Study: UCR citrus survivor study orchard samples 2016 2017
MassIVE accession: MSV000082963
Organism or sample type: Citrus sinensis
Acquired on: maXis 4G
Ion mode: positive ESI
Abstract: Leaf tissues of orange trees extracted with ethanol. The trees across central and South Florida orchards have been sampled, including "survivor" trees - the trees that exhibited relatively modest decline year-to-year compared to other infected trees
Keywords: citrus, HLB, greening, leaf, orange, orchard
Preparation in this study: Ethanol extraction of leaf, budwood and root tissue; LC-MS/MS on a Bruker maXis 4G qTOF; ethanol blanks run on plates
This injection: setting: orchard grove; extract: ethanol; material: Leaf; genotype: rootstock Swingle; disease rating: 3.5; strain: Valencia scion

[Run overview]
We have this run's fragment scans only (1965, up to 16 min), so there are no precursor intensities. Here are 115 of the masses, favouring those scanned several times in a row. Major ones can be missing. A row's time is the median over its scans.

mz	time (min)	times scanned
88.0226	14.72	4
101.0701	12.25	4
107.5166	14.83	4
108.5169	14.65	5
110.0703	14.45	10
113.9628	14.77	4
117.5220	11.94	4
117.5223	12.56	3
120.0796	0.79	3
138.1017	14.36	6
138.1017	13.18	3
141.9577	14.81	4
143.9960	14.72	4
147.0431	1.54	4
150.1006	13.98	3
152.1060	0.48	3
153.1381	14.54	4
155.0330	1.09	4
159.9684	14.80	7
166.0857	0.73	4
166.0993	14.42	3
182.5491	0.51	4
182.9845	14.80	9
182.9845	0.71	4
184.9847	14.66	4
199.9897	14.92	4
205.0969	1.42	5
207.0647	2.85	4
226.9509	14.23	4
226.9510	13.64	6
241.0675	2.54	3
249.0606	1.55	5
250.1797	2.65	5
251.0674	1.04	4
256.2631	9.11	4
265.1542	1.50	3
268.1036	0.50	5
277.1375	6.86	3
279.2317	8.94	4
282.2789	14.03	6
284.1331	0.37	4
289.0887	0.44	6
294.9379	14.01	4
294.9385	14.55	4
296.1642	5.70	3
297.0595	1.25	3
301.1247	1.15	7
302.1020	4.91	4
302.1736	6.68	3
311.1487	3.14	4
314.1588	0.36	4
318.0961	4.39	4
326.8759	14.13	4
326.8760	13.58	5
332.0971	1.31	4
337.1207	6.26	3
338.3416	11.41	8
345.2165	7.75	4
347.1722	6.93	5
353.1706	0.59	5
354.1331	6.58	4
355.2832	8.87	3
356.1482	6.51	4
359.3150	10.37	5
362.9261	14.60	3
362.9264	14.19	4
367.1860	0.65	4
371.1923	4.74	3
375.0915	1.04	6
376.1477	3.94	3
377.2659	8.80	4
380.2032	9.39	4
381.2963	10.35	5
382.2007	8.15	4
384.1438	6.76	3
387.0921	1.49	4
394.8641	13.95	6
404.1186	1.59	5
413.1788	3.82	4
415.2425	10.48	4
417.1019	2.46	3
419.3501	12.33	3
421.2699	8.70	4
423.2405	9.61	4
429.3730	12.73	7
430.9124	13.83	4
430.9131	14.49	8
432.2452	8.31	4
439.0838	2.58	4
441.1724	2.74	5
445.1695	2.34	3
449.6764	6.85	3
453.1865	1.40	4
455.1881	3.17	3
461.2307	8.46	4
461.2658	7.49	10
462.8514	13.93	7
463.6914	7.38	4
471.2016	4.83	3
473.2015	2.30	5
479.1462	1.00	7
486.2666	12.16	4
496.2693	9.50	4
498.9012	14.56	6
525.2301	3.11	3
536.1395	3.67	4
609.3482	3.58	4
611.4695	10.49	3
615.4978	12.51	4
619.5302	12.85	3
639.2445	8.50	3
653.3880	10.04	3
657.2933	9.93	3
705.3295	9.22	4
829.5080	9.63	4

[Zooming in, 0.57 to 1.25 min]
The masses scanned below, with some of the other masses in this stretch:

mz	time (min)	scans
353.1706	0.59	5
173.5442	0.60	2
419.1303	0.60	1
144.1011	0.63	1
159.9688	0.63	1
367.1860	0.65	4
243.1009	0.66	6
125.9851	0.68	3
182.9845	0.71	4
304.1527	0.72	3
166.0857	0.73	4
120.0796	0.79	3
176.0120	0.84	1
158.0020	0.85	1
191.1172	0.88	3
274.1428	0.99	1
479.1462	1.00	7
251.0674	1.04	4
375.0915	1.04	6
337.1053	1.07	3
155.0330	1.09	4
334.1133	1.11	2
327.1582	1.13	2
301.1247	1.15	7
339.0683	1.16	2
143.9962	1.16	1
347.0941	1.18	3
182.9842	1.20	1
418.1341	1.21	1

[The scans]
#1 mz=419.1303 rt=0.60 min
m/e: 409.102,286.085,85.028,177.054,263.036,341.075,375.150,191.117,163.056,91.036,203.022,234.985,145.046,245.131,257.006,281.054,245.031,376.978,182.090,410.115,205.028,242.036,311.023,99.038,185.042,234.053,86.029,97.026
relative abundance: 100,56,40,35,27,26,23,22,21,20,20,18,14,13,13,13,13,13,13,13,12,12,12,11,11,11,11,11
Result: Small ions: 85.028 C4H5O2+.

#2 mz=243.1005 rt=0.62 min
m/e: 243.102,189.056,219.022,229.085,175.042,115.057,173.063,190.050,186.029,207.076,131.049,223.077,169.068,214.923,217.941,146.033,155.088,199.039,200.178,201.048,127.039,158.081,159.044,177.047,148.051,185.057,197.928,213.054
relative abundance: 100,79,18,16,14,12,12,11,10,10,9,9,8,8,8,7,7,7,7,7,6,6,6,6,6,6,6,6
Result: Tentative composition C15H15O3+.

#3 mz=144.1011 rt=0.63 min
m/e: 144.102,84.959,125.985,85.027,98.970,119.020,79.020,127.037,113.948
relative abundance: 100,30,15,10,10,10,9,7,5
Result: Tentative composition C7H14NO2+. This scan alone may not settle the call.

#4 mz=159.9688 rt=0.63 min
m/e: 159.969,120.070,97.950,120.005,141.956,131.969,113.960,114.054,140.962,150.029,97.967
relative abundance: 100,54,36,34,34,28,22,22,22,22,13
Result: Reads as inorganic or metal-containing ion. This scan alone may not settle the call. (p = 0.74)

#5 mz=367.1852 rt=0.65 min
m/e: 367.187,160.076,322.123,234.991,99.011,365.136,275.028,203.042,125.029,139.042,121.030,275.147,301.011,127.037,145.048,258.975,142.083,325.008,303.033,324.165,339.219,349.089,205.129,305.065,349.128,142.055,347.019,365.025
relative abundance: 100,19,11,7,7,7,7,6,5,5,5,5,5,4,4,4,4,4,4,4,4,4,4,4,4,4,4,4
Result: Ion formula C18H27N2O6+; adduct and structure open. This scan alone may not settle the call.

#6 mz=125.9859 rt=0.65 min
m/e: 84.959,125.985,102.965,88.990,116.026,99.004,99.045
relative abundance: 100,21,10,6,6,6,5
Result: Reads as inorganic or metal-containing ion. (p = 0.80)

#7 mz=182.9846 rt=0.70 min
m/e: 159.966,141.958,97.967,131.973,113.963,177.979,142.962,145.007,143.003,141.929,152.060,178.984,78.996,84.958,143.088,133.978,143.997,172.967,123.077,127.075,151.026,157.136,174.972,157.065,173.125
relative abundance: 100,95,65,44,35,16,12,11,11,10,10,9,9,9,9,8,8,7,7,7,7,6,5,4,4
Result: Reads as inorganic or metal-containing ion. (p = 0.80)

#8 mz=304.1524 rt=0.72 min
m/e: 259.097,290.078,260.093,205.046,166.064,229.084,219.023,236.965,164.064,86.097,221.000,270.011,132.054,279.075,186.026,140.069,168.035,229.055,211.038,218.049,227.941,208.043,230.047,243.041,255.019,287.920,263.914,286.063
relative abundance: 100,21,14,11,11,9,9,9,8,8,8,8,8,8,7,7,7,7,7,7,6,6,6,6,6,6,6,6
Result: Tentative composition C17H22NO4+. This scan alone may not settle the call. (p = 0.73).
Assigned peaks:
86.097 C5H12N+
140.069 C7H10NO2+ loss of C10H12O2
166.064 C12H8N+
229.084 C14H13O3+ loss of C3H9NO
259.097 C15H15O4+ loss of C2H7N
260.093 C14H14NO4+ loss of C3H8

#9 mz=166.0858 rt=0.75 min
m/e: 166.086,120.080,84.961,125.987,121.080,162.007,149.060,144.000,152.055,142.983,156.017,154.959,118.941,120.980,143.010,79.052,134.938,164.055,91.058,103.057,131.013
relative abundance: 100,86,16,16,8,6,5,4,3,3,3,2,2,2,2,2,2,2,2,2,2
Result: [M+H]+ of C9H11NO2, probably Phenylalanine, NC(Cc1ccccc1)C(=O)O. This scan alone may not settle the call. (p = 0.81).
Assigned peaks:
120.080 C8H10N+ phenylalanine immonium
149.060 C9H9O2+ loss of NH3
166.086 C9H12NO2+ precursor
Ranked candidates for C9H11NO2 [M+H]+:
81% Phenylalanine, NC(Cc1ccccc1)C(=O)O
19% not listed

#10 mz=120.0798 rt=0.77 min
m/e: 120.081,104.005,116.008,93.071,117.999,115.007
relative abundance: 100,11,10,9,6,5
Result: Ion formula C8H10N+; adduct and structure open. This scan alone may not settle the call.

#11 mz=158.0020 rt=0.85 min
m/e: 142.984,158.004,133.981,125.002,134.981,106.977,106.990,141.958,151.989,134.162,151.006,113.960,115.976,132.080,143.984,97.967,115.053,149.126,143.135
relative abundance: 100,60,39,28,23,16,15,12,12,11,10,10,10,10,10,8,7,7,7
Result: Reads as inorganic or metal-containing ion. (p = 0.80)

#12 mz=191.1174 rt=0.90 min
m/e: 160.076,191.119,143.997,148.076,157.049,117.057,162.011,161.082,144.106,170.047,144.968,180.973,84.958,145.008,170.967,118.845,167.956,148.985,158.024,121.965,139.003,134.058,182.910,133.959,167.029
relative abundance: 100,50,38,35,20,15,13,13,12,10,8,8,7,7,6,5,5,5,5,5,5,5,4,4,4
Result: Ion C11H15N2O+, likely [M+H]+ of C11H14N2O; structure open. (p = 0.83). Class: Indoles and derivatives.
Assigned peaks:
134.058 C8H8NO+ loss of C3H7N
148.076 C9H10NO+ loss of C2H5N
160.076 C10H10NO+ loss of CH5N
191.119 C11H15N2O+ precursor

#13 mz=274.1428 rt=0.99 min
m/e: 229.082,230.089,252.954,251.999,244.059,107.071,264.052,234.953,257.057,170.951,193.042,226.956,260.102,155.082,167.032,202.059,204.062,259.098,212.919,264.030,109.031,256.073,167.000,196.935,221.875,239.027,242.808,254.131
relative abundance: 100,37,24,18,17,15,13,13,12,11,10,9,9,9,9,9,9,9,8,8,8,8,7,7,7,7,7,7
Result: Tentative composition C16H20NO3+. This scan alone may not settle the call. Some main peaks are unassigned, so the spectrum may be mixed.

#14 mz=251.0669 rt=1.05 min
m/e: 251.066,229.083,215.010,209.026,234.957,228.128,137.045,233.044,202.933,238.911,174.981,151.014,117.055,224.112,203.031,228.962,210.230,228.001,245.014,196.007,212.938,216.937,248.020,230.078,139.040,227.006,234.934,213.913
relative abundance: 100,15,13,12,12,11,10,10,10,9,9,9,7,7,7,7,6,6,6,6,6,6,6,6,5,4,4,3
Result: Ion formula C14H12NaO3+; adduct and structure open. Another ion of the same compound would help confirm this.

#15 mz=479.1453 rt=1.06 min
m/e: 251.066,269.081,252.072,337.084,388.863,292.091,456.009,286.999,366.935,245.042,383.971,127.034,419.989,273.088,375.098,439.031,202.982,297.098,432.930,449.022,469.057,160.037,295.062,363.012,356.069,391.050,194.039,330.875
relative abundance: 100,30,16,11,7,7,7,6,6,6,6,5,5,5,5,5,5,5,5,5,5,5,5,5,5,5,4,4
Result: Ion formula C28H24NaO6+; adduct and structure open. This scan alone may not settle the call. (p = 0.97).
Assigned peaks:
251.066 C14H12NaO3+
269.081 C16H13O4+

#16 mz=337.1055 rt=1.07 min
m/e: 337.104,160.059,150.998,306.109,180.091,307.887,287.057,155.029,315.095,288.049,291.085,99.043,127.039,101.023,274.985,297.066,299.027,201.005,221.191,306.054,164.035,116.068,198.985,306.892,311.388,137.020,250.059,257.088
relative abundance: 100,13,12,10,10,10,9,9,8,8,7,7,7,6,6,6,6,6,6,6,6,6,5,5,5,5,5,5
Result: Tentative composition C18H18NaO5+. This scan alone may not settle the call.

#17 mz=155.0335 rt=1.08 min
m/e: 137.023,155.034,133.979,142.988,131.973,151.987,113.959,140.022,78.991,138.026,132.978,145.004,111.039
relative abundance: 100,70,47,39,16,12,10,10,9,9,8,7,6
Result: Ion formula C7H7O4+; adduct and structure open. This scan alone may not settle the call.

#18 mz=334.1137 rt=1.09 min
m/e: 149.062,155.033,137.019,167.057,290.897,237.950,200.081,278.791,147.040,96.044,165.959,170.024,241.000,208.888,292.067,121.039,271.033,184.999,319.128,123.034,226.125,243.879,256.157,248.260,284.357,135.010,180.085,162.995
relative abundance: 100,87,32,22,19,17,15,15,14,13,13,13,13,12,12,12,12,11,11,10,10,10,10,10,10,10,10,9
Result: Ion formula C13H20NO9+; adduct and structure open. This scan alone may not settle the call. Some main peaks are unassigned, so the spectrum may be mixed.

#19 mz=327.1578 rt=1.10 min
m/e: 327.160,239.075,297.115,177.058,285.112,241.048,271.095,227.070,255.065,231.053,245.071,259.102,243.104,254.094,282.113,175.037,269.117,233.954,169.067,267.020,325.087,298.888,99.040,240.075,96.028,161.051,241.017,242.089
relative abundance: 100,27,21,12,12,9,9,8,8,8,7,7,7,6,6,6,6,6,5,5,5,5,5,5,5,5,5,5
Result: Tentative composition C20H23O4+.

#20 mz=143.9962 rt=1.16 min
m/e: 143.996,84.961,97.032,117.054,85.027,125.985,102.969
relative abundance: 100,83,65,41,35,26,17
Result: Reads as inorganic or metal-containing ion. This scan alone may not settle the call. (p = 0.71)

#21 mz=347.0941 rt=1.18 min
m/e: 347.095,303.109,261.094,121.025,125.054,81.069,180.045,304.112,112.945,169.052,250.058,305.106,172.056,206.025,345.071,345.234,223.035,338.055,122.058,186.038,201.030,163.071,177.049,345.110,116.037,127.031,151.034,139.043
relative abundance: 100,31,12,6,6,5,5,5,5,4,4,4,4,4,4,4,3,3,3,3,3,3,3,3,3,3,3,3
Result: Tentative composition C12H20NaO10+. This scan alone may not settle the call.

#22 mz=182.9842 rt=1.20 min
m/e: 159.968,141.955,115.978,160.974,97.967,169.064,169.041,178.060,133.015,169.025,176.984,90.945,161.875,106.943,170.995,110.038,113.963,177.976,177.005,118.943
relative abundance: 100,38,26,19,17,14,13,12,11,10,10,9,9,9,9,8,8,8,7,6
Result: Reads as inorganic or metal-containing ion. This scan alone may not settle the call. (p = 0.74)

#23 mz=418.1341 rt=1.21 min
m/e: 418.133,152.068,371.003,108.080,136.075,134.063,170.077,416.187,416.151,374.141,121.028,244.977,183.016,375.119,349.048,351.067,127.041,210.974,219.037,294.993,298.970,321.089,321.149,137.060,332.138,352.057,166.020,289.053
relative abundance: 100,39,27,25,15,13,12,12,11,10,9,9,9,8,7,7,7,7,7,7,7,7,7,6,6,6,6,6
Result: Tentative composition C17H24NO11+.

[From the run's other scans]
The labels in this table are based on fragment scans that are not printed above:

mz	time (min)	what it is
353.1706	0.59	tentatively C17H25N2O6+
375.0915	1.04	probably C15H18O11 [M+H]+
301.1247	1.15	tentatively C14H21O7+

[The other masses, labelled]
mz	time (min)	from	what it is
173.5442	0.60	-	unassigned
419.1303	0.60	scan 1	unassigned
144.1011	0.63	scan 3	tentatively C7H14NO2+
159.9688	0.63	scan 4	probably an inorganic or metal-containing ion
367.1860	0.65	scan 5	probably C18H27N2O6+
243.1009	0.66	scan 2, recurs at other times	tentatively C15H15O3+ (perhaps background, or a peak's tail)
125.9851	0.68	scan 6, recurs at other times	probably an inorganic or metal-containing ion (perhaps background, or a peak's tail)
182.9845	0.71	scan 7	probably an inorganic or metal-containing ion
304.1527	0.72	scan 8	tentatively C17H22NO4+
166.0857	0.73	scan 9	likely Phenylalanine, C9H11NO2 [M+H]+
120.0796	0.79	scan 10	probably C8H10N+
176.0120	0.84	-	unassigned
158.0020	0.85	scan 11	probably an inorganic or metal-containing ion
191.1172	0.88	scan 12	probably C11H14N2O [M+H]+
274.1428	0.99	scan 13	tentatively C16H20NO3+ (the spectrum may be mixed)
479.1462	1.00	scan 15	probably C28H24NaO6+
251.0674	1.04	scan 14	probably C14H12NaO3+
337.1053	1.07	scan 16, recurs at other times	tentatively C18H18NaO5+ (perhaps background, or a peak's tail)
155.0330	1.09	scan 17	probably C7H7O4+
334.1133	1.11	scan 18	probably C13H20NO9+ (the spectrum may be mixed)
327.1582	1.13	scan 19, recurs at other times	tentatively C20H23O4+ (perhaps background, or a peak's tail)
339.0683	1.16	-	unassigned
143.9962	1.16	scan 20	probably an inorganic or metal-containing ion
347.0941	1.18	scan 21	tentatively C12H20NaO10+
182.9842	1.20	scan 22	probably an inorganic or metal-containing ion
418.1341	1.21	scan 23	tentatively C17H24NO11+